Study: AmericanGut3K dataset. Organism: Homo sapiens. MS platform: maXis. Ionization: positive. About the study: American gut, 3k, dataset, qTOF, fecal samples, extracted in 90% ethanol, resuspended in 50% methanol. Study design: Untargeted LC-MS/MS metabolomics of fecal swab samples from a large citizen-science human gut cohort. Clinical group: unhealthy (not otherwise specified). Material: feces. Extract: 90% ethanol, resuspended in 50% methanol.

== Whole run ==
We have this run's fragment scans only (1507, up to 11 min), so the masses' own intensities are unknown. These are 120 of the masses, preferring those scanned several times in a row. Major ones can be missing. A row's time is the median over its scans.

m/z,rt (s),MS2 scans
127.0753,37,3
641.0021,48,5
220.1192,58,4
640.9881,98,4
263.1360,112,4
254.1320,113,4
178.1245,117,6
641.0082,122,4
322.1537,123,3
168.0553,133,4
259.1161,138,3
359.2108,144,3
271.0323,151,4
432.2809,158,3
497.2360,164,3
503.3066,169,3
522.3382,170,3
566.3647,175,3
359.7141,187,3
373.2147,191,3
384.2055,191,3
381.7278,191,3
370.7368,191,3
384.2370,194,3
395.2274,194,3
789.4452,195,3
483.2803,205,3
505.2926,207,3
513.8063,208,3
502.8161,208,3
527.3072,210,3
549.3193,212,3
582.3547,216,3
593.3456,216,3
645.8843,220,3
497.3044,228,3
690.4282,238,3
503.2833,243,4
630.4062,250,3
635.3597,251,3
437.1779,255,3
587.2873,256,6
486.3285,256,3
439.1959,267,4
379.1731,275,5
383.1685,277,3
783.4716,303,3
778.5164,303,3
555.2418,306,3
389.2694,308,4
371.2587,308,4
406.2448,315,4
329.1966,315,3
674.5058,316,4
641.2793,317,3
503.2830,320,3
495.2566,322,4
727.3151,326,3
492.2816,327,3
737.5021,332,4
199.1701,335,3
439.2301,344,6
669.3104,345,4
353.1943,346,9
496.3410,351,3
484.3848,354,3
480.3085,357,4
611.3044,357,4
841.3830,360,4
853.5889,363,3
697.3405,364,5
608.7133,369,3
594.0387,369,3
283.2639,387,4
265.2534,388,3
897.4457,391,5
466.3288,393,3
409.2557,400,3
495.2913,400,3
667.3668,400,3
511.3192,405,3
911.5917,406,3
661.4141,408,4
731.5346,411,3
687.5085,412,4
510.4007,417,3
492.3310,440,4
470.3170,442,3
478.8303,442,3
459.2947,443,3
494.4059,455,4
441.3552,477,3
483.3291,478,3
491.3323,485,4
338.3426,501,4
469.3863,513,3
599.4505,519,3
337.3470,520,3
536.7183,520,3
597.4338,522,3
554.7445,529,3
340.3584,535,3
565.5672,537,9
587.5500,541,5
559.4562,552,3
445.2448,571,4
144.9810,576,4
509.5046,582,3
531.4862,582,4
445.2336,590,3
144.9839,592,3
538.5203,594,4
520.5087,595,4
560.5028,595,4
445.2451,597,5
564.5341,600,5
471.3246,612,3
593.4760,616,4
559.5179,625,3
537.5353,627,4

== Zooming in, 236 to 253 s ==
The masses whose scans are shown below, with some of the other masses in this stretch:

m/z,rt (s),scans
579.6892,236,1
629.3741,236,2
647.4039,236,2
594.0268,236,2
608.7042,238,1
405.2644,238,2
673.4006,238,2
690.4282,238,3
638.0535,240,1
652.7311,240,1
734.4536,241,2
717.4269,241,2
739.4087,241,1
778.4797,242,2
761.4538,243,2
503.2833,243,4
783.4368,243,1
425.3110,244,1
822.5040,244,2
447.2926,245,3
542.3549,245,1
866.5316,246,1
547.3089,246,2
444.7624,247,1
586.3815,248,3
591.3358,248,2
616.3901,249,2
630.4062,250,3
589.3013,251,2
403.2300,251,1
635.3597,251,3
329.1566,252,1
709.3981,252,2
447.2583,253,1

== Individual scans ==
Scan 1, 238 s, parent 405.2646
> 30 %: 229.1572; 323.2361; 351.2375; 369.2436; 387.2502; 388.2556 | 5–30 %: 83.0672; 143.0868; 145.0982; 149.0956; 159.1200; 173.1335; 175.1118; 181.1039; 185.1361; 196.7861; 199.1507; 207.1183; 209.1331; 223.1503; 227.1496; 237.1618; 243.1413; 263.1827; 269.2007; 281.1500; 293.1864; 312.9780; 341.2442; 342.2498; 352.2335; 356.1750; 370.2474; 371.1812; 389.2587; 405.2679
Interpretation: The ion is C24H37O5+. A better scan would help confirm this.

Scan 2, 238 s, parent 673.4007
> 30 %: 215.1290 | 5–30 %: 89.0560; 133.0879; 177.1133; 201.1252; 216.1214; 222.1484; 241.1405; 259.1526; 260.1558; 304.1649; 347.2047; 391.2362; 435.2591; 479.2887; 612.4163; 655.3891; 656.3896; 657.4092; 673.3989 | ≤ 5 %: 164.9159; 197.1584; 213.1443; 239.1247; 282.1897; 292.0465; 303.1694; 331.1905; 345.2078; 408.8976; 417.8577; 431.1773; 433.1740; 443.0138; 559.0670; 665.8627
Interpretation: Ion formula probably C31H61O15+. A better scan would help confirm this.

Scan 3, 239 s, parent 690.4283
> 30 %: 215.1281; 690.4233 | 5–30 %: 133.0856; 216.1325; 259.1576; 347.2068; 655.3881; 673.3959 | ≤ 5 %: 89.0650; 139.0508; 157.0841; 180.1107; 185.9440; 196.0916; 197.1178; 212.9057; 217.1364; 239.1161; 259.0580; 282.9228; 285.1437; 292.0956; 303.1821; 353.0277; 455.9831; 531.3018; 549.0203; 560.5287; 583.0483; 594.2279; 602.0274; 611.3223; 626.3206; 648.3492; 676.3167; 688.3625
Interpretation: Ion formula probably C31H64NO15+. Another ion of the same compound would help confirm this.
Assigned peaks:
  690.4233 C31H64NO15+ (precursor)
  673.3959 C31H61O15+ (NH3 lost)
  655.3881 C31H59O14+ (H2O + NH3 lost)
  347.2068 C17H31O7+
  215.1281 C11H19O4+
  197.1178 C11H17O3+

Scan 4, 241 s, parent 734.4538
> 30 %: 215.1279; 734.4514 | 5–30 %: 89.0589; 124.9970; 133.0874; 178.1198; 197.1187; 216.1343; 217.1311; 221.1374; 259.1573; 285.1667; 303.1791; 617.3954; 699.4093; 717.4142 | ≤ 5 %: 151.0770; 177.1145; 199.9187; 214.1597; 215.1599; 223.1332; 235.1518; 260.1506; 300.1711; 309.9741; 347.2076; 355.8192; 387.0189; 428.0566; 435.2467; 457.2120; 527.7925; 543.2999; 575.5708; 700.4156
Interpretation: Likely formula C33H64O16 ([M+NH4]+, ion C33H68NO16+). A better scan would help confirm this.
Ranked candidates for C33H64O16 [M+NH4]+:
  O=C(O)CCCCCCCC(=O)OCCOCCOCCOCCOCCOCCOCCOCCOCCOCCOCCOCCO (in silico): 0.16
  none of these: 0.84
Assigned peaks:
  734.4514 C33H68NO16+ (precursor)
  543.2999 C24H47O13+ (C9H21NO3 lost)
  303.1791 C15H27O6+
  259.1573 C16H21NO2+•
  223.1332 C13H19O3+
  221.1374 C10H21O5+
  215.1279 C11H19O4+
  214.1597 C15H20N+
  89.0589 C4H9O2+

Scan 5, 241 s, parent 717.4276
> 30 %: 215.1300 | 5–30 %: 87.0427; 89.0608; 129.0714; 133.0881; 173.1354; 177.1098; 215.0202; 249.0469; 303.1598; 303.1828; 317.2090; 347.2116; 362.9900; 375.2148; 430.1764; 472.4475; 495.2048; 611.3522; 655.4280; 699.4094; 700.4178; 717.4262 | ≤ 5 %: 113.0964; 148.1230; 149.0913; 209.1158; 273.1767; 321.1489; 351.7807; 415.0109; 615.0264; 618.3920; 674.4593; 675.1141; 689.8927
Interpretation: Elutes with scan 4, and together they fit one molecule, C33H64O16, as [M+NH4]+ there and [M+H]+ here. The ion is then C33H65O16+.

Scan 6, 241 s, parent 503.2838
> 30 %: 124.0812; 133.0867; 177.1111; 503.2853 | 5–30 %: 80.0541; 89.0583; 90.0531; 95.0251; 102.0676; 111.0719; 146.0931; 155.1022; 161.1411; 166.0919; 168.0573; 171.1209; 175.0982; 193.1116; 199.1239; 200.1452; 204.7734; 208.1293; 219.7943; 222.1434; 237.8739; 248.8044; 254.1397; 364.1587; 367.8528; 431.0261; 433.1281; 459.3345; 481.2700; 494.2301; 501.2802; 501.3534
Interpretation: Ion formula probably C23H44NaO10+. Another ion of the same compound would help confirm this.

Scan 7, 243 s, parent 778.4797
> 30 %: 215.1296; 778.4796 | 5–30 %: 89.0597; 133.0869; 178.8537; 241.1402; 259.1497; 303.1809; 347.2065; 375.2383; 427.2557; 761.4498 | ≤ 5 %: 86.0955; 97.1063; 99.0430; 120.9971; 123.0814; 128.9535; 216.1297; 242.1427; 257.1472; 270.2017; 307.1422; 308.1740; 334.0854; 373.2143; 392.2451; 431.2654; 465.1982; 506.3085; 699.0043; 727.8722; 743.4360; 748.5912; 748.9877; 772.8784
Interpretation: The ion is C35H72NO17+. A better scan would help confirm this.
Assigned peaks:
  778.4796 C35H72NO17+ (precursor)
  761.4498 C35H69O17+ (NH3 lost)
  375.2383 C19H35O7+
  373.2143 C26H29O2+
  347.2065 C17H31O7+
  303.1809 C15H27O6+
  215.1296 C14H17NO+•
  89.0597 C4H9O2+

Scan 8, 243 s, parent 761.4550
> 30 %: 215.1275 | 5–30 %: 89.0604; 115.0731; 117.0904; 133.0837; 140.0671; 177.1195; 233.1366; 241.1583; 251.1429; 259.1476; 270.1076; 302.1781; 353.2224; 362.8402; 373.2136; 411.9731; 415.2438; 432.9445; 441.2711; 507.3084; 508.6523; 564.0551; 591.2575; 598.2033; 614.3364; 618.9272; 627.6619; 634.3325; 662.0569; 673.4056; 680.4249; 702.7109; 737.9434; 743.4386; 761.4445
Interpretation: Likely formula C35H68O17 ([M+H]+, ion C35H69O17+). A better scan would help confirm this.
Ranked candidates for C35H68O17 [M+H]+:
  O=C(O)CCCCCCCC(=O)OCCOCCOCCOCCOCCOCCOCCOCCOCCOCCOCCOCCOCCO (in silico): 0.15
  none of these: 0.85
Assigned peaks:
  761.4445 C35H69O17+ (precursor)
  743.4386 C35H67O16+ (H2O lost)
  441.2711 C20H41O10+
  415.2438 C32H31+
  373.2136 C26H29O2+
  259.1476 C20H19+
  251.1429 C18H19O+
  241.1583 C17H21O+
  233.1366 C11H21O5+
  215.1275 C11H19O4+
  117.0904 C6H13O2+
  89.0604 C4H9O2+

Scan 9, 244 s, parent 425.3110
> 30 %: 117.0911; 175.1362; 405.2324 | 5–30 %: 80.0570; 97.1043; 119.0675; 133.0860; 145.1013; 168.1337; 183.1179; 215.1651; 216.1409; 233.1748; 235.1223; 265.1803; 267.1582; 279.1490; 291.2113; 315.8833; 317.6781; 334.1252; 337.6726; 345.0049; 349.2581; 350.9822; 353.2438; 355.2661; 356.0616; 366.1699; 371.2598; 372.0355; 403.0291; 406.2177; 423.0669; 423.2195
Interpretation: [M+H]+ of C21H44O8; best candidate, uncertain: PPG (7), CC(O)COC(C)COC(C)COC(C)COC(C)COC(C)COC(C)CO.

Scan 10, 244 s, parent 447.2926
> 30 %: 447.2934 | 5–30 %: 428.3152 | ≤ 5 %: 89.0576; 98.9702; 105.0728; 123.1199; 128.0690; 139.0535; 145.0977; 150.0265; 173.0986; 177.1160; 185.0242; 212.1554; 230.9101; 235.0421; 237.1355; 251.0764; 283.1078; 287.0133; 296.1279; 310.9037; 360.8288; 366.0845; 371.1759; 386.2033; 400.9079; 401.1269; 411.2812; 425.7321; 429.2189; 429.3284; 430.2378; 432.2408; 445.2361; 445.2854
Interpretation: Comes out with scan 9, and the two masses fit one molecule, C21H44O8, as [M+H]+ there and [M+Na]+ here. So this ion is probably C21H44NaO8+.

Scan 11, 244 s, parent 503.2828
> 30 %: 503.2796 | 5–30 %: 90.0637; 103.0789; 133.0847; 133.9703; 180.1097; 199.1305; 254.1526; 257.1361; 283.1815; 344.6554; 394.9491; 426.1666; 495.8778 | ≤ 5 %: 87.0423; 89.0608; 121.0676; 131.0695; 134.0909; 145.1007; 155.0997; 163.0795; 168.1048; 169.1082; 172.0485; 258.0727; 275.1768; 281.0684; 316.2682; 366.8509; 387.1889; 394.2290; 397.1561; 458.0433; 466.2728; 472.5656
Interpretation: Ion formula probably C23H44NaO10+. Another ion of the same compound would help confirm this.

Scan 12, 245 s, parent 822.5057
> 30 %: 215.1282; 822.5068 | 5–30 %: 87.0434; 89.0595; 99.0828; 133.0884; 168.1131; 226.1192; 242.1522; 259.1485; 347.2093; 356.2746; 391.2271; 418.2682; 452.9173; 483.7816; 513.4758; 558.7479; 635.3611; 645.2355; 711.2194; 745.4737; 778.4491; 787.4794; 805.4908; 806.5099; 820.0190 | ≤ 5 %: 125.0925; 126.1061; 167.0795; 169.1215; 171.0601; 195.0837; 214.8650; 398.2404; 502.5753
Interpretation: Likely formula C37H72O18 ([M+NH4]+, ion C37H76NO18+). A better scan would help confirm this.
Ranked candidates for C37H72O18 [M+NH4]+:
  O=C(O)CCCCCCCC(=O)OCCOCCOCCOCCOCCOCCOCCOCCOCCOCCOCCOCCOCCOCCO (in silico): 0.16
  none of these: 0.84
Assigned peaks:
  822.5068 C37H76NO18+ (precursor)
  418.2682 C25H38O5+•
  391.2271 C26H31O3+
  259.1485 C20H19+
  242.1522 C16H20NO+
  215.1282 C11H19O4+
  169.1215 C10H17O2+
  89.0595 C4H9O2+
  87.0434 C4H7O2+

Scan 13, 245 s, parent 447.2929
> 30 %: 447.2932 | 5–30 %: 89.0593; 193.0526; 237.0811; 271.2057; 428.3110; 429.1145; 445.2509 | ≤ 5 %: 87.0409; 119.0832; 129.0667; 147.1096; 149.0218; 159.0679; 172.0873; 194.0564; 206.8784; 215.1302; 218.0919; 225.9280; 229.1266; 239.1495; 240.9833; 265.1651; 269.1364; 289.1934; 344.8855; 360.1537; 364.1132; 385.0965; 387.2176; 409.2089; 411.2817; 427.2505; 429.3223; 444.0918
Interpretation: Comes out with scan 9, and the two masses fit one molecule, C21H44O8, as [M+H]+ there and [M+Na]+ here. The ion is then C21H44NaO8+.

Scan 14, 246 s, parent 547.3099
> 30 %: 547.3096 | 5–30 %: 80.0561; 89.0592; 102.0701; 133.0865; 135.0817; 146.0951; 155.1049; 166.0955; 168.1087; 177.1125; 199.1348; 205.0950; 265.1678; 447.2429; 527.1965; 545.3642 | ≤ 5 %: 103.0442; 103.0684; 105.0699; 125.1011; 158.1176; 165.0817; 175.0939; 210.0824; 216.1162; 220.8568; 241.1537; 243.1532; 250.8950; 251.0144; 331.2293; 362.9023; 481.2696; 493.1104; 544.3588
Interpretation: Ion formula probably C27H47O11+. A better scan would help confirm this.

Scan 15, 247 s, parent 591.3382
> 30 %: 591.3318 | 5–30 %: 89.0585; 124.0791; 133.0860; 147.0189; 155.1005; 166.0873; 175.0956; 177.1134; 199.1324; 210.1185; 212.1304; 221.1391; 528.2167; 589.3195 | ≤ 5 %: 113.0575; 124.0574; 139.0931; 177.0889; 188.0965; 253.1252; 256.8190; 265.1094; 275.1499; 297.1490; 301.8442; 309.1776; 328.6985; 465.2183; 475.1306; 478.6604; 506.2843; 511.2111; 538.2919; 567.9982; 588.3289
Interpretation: Ion formula probably C29H51O12+. A better scan would help confirm this.

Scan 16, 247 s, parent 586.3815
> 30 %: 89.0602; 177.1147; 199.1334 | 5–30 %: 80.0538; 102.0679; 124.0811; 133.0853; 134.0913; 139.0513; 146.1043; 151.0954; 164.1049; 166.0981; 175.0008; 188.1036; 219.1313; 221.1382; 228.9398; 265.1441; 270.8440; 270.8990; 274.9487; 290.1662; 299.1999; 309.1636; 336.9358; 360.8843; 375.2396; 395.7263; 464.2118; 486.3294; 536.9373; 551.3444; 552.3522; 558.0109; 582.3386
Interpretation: Ion formula probably C27H56NO12+. A better scan would help confirm this.
Assigned peaks:
  551.3444 C27H51O11+ (H2O + NH3 lost)
  309.1636 C24H21+
  299.1999 C20H27O2+
  265.1441 C15H21O4+
  221.1382 C10H21O5+
  199.1334 C11H19O3+
  177.1147 C11H15NO+•
  166.0981 C10H14O2+•
  151.0954 C6H15O4+
  89.0602 C4H9O2+

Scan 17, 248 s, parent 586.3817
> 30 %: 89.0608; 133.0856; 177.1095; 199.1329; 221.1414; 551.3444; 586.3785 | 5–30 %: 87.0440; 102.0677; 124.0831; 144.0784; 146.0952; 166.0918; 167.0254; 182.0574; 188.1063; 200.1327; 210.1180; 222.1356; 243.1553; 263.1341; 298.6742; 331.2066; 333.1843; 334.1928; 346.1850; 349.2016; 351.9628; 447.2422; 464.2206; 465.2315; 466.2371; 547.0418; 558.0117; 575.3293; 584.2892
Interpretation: Ion formula probably C27H56NO12+. A better scan would help confirm this.
Assigned peaks:
  586.3785 C27H56NO12+ (precursor)
  551.3444 C27H51O11+ (H2O + NH3 lost)
  447.2422 C18H39O12+ (C9H17N lost)
  221.1414 C13H19NO2+•
  199.1329 C11H19O3+
  188.1063 C12H14NO+
  87.0440 C4H7O2+

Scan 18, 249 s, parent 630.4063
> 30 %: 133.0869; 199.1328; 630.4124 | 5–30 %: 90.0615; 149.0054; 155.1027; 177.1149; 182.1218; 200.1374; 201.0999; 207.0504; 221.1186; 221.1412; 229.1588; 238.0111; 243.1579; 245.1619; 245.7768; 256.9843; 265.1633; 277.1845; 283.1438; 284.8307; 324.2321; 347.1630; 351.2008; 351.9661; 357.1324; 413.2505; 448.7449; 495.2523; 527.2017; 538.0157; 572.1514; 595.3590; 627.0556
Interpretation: Likely formula C29H56O13 ([M+NH4]+, ion C29H60NO13+). A better scan would help confirm this.
Assigned peaks:
  351.2008 C16H31O8+
  324.2321 C22H30NO+
  265.1633 C12H25O6+
  243.1579 C13H23O4+
  229.1588 C16H21O+
  221.1412 C13H19NO2+•
  207.0504 C7H11O7+
  199.1328 C11H19O3+

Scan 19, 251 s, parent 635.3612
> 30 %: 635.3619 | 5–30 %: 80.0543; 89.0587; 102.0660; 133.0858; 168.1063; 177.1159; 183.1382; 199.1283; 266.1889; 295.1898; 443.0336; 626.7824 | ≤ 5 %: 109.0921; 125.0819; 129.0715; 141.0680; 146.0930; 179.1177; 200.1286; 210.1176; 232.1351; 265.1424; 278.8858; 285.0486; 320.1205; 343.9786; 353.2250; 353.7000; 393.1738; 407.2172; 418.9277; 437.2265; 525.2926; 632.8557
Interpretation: Appears at about the same time as scan 18, and the two masses fit one molecule, C29H56O13, as [M+NH4]+ there and [M+Na]+ here. So this ion is probably C29H56NaO13+.

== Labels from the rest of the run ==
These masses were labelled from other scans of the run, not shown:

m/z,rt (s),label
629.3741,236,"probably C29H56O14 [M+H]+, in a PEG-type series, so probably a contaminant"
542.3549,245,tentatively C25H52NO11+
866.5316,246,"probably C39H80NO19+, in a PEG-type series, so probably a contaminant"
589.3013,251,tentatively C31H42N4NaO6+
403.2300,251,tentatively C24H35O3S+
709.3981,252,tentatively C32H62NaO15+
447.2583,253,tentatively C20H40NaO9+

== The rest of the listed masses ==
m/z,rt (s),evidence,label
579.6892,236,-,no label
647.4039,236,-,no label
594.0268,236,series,"probably an ethoxylated polymer, one of a series 44.026 Da apart in neutral mass"
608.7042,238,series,"probably an ethoxylated polymer, one of a series 44.026 Da apart in neutral mass"
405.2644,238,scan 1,probably C24H37O5+
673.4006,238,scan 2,"tentatively C31H61O15+, in a PEG-type series, so probably a contaminant"
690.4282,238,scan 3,"tentatively C31H64NO15+, in a PEG-type series, so probably a contaminant"
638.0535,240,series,"probably an ethoxylated polymer, one of a series 44.026 Da apart in neutral mass"
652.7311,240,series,"probably an ethoxylated polymer, one of a series 44.026 Da apart in neutral mass"
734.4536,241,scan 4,"probably C33H64O16 [M+NH4]+, in a PEG-type series, so probably a contaminant"
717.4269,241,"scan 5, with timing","probably [M+H]+ of the molecule that gives 734.4536 (C33H64O16), in a PEG-type series, so probably a contaminant"
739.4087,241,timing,"probably [M+Na]+ of the molecule that gives 734.4536 (C33H64O16), in a PEG-type series, so probably a contaminant"
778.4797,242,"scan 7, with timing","probably [M+NH4]+ of the molecule that gives 761.4538 (C35H68O17), in a PEG-type series, so probably a contaminant"
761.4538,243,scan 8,"probably C35H68O17 [M+H]+, in a PEG-type series, so probably a contaminant"
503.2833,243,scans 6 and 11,tentatively C23H44NaO10+
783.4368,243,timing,"probably [M+Na]+ of the molecule that gives 761.4538 (C35H68O17), in a PEG-type series, so probably a contaminant"
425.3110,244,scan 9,"tentatively PPG (7), C21H44O8 [M+H]+, usually a lab contaminant"
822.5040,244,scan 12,"probably C37H72O18 [M+NH4]+, in a PEG-type series, so probably a contaminant"
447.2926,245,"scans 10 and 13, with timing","probably [M+Na]+ of the molecule that gives 425.3110 (tentatively PPG (7)), usually a lab contaminant"
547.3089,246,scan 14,tentatively C27H47O11+
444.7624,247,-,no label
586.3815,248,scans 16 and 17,tentatively C27H56NO12+
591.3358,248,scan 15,tentatively C29H51O12+
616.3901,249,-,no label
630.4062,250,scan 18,probably C29H56O13 [M+NH4]+
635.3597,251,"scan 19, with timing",probably [M+Na]+ of the molecule that gives 630.4062 (C29H56O13)
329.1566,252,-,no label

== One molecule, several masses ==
- At 241 s, 3 masses probably come from one molecule, C33H64O16, in a PEG-type series, so probably a contaminant: 734.4536 [M+NH4]+, 717.4269 [M+H]+ and 739.4087 [M+Na]+.
- At 243 s, 3 masses probably come from one molecule, C35H68O17, in a PEG-type series, so probably a contaminant: 761.4538 [M+H]+, 783.4368 [M+Na]+ and 778.4797 [M+NH4]+.
- At 244 s, 2 masses probably come from one molecule, tentatively PPG (7) (C21H44O8), usually a lab contaminant: 425.3110 [M+H]+ and 447.2926 [M+Na]+.
- At 250 s, 2 masses probably come from one molecule, C29H56O13: 630.4062 [M+NH4]+ and 635.3597 [M+Na]+.